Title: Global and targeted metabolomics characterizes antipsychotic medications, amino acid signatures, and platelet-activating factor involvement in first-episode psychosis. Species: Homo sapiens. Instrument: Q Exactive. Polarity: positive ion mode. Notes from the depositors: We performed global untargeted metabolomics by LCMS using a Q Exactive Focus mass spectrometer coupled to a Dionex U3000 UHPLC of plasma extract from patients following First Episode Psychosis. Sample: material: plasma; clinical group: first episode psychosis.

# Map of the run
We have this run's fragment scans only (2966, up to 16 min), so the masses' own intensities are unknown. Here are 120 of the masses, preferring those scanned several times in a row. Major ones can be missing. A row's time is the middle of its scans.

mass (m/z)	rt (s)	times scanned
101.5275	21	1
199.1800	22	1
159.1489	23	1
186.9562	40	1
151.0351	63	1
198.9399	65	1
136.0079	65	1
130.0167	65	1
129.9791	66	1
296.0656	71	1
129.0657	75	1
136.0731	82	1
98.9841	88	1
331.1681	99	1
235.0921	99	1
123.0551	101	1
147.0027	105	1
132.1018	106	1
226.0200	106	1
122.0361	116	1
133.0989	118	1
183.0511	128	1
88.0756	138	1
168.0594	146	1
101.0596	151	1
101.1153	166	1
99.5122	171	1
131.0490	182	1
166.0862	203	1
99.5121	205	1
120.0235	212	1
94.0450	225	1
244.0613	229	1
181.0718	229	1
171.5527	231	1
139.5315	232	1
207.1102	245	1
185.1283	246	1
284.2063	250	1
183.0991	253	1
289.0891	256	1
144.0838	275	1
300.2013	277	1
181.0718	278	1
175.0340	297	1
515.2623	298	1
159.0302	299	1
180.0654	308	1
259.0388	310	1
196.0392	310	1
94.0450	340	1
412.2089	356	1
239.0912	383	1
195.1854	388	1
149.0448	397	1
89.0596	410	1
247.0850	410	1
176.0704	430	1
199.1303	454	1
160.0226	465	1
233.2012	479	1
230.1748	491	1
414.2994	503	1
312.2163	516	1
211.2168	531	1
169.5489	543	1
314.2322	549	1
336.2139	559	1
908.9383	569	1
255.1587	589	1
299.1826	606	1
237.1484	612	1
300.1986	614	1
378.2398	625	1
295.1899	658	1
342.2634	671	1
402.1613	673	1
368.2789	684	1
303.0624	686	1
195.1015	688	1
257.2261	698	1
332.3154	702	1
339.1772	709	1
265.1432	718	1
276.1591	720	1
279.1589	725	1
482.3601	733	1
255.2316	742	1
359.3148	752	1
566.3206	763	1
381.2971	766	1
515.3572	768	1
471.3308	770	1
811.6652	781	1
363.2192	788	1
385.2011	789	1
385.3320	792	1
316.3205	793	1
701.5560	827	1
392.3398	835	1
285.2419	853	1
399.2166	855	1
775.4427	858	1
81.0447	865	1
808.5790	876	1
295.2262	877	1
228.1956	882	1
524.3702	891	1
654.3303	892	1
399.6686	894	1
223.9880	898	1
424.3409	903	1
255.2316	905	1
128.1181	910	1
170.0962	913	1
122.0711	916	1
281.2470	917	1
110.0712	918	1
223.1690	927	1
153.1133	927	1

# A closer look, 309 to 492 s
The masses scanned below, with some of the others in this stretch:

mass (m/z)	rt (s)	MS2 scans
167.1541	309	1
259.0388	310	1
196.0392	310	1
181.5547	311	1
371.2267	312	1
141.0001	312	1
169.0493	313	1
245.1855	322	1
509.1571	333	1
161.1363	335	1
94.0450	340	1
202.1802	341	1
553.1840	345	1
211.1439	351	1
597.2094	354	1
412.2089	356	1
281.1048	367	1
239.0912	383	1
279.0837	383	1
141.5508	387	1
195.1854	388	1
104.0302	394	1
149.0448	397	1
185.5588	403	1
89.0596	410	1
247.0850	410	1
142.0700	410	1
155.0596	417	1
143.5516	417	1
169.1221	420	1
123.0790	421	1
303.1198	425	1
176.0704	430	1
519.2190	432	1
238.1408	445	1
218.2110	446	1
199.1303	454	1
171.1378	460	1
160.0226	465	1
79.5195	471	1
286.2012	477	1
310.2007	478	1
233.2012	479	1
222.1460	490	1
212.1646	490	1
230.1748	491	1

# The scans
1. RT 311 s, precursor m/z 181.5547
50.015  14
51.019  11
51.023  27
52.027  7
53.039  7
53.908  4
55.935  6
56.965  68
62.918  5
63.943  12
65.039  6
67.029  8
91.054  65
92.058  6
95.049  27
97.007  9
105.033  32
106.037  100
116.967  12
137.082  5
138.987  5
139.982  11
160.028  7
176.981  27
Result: No annotation.

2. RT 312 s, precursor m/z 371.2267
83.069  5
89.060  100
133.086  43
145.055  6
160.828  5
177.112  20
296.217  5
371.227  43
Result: C16H34O9, seen as [M+H]+; assigned to Octaethylene glycol, OCCOCCOCCOCCOCCOCCOCCOCCO. Confidence 0.91.
Fragment ions:
371.227 C16H35O9+ (precursor)
177.112 C8H17O4+ (*CCOCCOCCOCCO)
133.086 C6H13O3+ (*CCOCCOCCO)
89.060 C4H9O2+ (*CCOCCO)
Ranked candidates for C16H34O9 [M+H]+:
Octaethylene glycol, OCCOCCOCCOCCOCCOCCOCCOCCO, p=0.91
none of these, p=0.09

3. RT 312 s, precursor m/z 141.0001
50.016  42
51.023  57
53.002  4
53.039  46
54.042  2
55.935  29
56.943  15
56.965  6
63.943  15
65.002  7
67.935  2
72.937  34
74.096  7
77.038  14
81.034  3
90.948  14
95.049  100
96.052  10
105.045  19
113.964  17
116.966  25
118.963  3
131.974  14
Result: Ion formula C6H5O2S+; adduct and structure open. Much of the strong signal is not assigned to this ion.

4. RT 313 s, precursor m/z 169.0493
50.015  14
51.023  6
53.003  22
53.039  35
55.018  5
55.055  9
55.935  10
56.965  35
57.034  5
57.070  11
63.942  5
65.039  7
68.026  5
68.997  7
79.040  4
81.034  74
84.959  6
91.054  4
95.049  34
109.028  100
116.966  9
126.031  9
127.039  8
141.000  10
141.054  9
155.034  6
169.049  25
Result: Ion formula C8H9O4+; adduct and structure open. Confidence 1.00. Class: Phenols.
Fragment ions:
169.049 C8H9O4+ (precursor)
155.034 C7H7O4+ (CH2 lost)
141.054 C7H9O3+ (CO lost)
127.039 C6H7O3+ (C2H2O lost)
109.028 C6H5O2+ (C2H4O2 lost)
95.049 C6H7O+ (C2H2O3 lost)
91.054 C7H7+ (CH2O4 lost)
81.034 C5H5O+ (C3H4O3 lost)
68.997 C3HO2+
65.039 C5H5+
57.034 C3H5O+
55.055 C4H7+
55.018 C3H3O+
53.039 C4H5+
53.003 C3HO+
51.023 C4H3+
50.015 C4H2+•

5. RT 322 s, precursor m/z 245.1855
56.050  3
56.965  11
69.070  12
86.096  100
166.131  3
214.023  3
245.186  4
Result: C12H25N2O3+; most likely C12H24N2O3 as [M+H]+. No structure assigned. Confidence 0.96.
Fragment ions:
245.186 C12H25N2O3+ (precursor)
86.096 C5H12N+
69.070 C5H9+

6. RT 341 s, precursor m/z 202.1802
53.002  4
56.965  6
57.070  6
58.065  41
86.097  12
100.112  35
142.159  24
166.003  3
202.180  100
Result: Ion formula C11H24NO2+; adduct and structure open. Confidence 0.97.
Fragment ions:
202.180 C11H24NO2+ (precursor)
142.159 C9H20N+ (C2H4O2 lost)
100.112 C6H14N+
86.097 C5H12N+
58.065 C3H8N+
57.070 C4H9+
53.002 C3HO+

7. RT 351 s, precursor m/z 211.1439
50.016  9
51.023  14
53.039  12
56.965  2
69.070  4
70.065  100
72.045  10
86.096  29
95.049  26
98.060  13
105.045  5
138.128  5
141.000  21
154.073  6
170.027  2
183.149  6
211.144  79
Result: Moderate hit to Cyclo(proline-leucine), CC(C)CC1NC(=O)C2CCCN2C1=O; C11H18N2O2 as [M+H]+. The formula is firmer than the structure.
Fragment ions:
211.144 C11H19N2O2+ (precursor)
183.149 C10H19N2O+ (CO lost)
138.128 C9H16N+ (C2H3NO2 lost)
98.060 C5H8NO+
86.096 C5H12N+
72.045 C3H6NO+
70.065 C4H8N+

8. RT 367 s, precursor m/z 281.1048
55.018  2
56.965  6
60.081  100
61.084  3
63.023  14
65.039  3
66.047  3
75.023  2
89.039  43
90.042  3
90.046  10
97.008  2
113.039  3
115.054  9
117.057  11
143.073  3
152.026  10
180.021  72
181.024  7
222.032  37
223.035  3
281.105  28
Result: C14H18ClN2O2+; most likely C14H18ClN2O2 as [M]+. No structure assigned. Confidence 0.79.
Fragment ions:
281.105 C14H18ClN2O2+ (precursor)
222.032 C11H9ClNO2+ (C3H9N lost)
180.021 C9H7ClNO+
152.026 C8H7ClN+
117.057 C8H7N+•
115.054 C9H7+
90.046 C7H6+•
89.039 C7H5+
63.023 C5H3+
60.081 C3H10N+
Ranked candidates for C14H18ClN2O2 [M]+:
C[N+](C)(C)C(Cc1c[nH]c2ccc(Cl)cc12)C(=O)O (in silico), p=0.07
C[N+](C)(C)C(Cc1c[nH]c2c(Cl)cccc12)C(=O)O (in silico), p=0.05
none of these, p=0.88

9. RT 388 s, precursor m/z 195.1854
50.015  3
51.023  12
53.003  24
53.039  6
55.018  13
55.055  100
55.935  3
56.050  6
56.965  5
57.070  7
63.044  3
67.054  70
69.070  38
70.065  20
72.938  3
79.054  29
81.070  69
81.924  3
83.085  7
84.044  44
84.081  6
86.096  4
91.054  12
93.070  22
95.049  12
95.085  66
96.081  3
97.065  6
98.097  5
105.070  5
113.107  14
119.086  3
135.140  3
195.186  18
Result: Ion formula C12H23N2+; adduct and structure open. Confidence 0.99. Class: Organonitrogen compounds.
Fragment ions:
195.186 C12H23N2+ (precursor)
113.107 C6H13N2+ (C6H10 lost)
105.070 C8H9+
98.097 C6H12N+ (C6H11N lost)
95.085 C7H11+
93.070 C7H9+
91.054 C7H7+
84.081 C5H10N+
83.085 C6H11+
81.070 C6H9+
79.054 C6H7+
70.065 C4H8N+
69.070 C5H9+
67.054 C5H7+
57.070 C4H9+
56.050 C3H6N+
55.055 C4H7+
53.039 C4H5+
51.023 C4H3+

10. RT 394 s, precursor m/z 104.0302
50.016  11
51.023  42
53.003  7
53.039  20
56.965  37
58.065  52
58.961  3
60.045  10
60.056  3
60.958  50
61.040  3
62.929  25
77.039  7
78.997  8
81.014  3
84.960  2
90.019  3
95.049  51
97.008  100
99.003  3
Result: Not annotated.

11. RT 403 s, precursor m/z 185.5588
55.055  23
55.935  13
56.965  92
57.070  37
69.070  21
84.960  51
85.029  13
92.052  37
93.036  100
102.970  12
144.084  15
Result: Unassigned.

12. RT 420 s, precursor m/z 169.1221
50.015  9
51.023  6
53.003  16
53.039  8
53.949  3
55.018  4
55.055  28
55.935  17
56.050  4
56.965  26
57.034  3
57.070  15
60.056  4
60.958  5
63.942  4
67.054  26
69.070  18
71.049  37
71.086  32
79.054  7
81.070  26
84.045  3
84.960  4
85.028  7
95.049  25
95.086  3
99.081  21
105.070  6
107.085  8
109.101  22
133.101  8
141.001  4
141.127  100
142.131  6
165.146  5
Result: Ion formula C10H17O2+; adduct and structure open. Confidence 1.00.
Fragment ions:
141.127 C9H17O+ (CO lost)
133.101 C10H13+ (2 H2O lost)
109.101 C8H13+ (C2H4O2 lost)
107.085 C8H11+ (C2H6O2 lost)
105.070 C8H9+
99.081 C6H11O+ (C4H6O lost)
95.049 C6H7O+ (C4H10O lost)
85.028 C4H5O2+ (C6H12 lost)
81.070 C6H9+ (C4H8O2 lost)
79.054 C6H7+ (C4H10O2 lost)
71.086 C5H11+ (C5H6O2 lost)
71.049 C4H7O+ (C6H10O lost)
69.070 C5H9+
67.054 C5H7+
57.070 C4H9+
55.055 C4H7+
55.018 C3H3O+
53.039 C4H5+
53.003 C3HO+
51.023 C4H3+

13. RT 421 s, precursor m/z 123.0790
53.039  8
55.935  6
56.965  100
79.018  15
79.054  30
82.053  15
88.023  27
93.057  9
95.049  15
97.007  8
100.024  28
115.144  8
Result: Low-mass fragments fit 95.049 C6H7O+, 79.054 C6H7+, 79.018 C5H3O+, 53.039 C4H5+.

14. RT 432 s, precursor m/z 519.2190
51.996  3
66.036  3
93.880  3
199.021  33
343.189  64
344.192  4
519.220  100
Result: C25H36NaO10+; most likely C25H36O10 as [M+Na]+. No structure assigned. Confidence 0.92.
Fragment ions:
519.220 C25H36NaO10+ (precursor)
343.189 C19H28NaO4+
199.021 C6H8NaO6+

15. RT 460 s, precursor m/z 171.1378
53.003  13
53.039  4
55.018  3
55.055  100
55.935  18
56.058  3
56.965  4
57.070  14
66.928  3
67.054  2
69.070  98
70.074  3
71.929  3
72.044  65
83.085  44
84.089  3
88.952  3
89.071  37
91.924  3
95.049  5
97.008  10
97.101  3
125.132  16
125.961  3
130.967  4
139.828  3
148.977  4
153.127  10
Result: C10H19O2+; most likely C10H18O2 as [M+H]+. No structure assigned. Confidence 0.91.
Fragment ions:
153.127 C10H17O+ (H2O lost)
125.132 C9H17+ (CH2O2 lost)
83.085 C6H11+ (C4H8O2 lost)
69.070 C5H9+
57.070 C4H9+
55.055 C4H7+
53.039 C4H5+
53.003 C3HO+
Ranked candidates for C10H18O2 [M+H]+:
non-8-enyl formate, C=CCCCCCCCOC=O, p=0.06
2,6-dimethylhept-5-enyl formate, CC(C)=CCCC(C)COC=O, p=0.06
none of these, p=0.88

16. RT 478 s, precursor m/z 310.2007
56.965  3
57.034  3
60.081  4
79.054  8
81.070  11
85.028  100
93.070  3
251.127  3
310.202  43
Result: Lipid: CAR 10:3 (C17H27NO4, [M+H]+).
Fragment ions:
310.202 C17H28NO4+ (precursor)
85.028 C4H5O2+
81.070 C6H9+
79.054 C6H7+
60.081 C3H10N+

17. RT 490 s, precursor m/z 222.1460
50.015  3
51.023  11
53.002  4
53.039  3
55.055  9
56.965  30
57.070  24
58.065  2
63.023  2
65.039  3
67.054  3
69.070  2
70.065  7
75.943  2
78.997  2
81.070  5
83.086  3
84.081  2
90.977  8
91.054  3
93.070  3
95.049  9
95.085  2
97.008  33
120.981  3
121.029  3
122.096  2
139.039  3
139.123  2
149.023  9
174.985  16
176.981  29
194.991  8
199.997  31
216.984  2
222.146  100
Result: Low-mass fragments fit 95.085 C7H11+, 84.081 C5H10N+, 83.086 C6H11+, 81.070 C6H9+, 70.065 C4H8N+, 69.070 C5H9+, 67.054 C5H7+, 58.065 C3H8N+, 57.070 C4H9+, 55.055 C4H7+, 53.039 C4H5+. Often a marker: 70.065 (proline immonium); isomers are possible.

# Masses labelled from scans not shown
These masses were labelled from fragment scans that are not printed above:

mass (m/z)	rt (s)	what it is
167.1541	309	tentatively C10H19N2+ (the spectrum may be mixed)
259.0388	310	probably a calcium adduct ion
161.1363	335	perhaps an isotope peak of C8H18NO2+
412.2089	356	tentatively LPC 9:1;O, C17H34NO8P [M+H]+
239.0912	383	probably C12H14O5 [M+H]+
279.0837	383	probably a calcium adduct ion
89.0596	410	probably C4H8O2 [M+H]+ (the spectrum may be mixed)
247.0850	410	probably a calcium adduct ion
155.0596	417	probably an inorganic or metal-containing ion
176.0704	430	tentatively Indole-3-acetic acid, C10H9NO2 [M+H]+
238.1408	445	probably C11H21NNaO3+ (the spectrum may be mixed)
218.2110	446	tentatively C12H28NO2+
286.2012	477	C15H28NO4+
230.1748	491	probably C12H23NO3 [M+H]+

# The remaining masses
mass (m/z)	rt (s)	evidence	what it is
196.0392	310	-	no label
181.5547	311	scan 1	no label
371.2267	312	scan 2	Octaethylene glycol, C16H34O9 [M+H]+, usually a lab contaminant
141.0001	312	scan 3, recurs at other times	probably C6H5O2S+ (the spectrum may be mixed) (perhaps background, or a peak's tail)
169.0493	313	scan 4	C8H9O4+
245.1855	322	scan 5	probably C12H24N2O3 [M+H]+
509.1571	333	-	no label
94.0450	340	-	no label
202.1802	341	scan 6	C11H24NO2+
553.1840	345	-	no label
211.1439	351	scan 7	tentatively Cyclo(proline-leucine) or an isomer, C11H18N2O2 [M+H]+
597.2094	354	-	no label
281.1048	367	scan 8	probably C14H18ClN2O2 [M]+
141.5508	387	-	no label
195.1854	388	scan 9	C12H23N2+
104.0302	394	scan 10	no label
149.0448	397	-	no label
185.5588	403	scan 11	no label
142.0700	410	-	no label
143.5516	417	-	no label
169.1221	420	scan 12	C10H17O2+
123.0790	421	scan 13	no label
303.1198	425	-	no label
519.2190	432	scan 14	probably C25H36O10 [M+Na]+
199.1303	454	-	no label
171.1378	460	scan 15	probably C10H18O2 [M+H]+
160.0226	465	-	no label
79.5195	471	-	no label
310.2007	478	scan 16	CAR 10:3, C17H27NO4 [M+H]+
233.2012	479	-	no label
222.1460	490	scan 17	no label
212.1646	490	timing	probably [M+H-H2O]+ of the molecule that gives 230.1748 (C12H23NO3)

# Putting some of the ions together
- At 491 s, 2 masses probably come from one molecule, C12H23NO3: 230.1748 [M+H]+ and 212.1646 [M+H-H2O]+.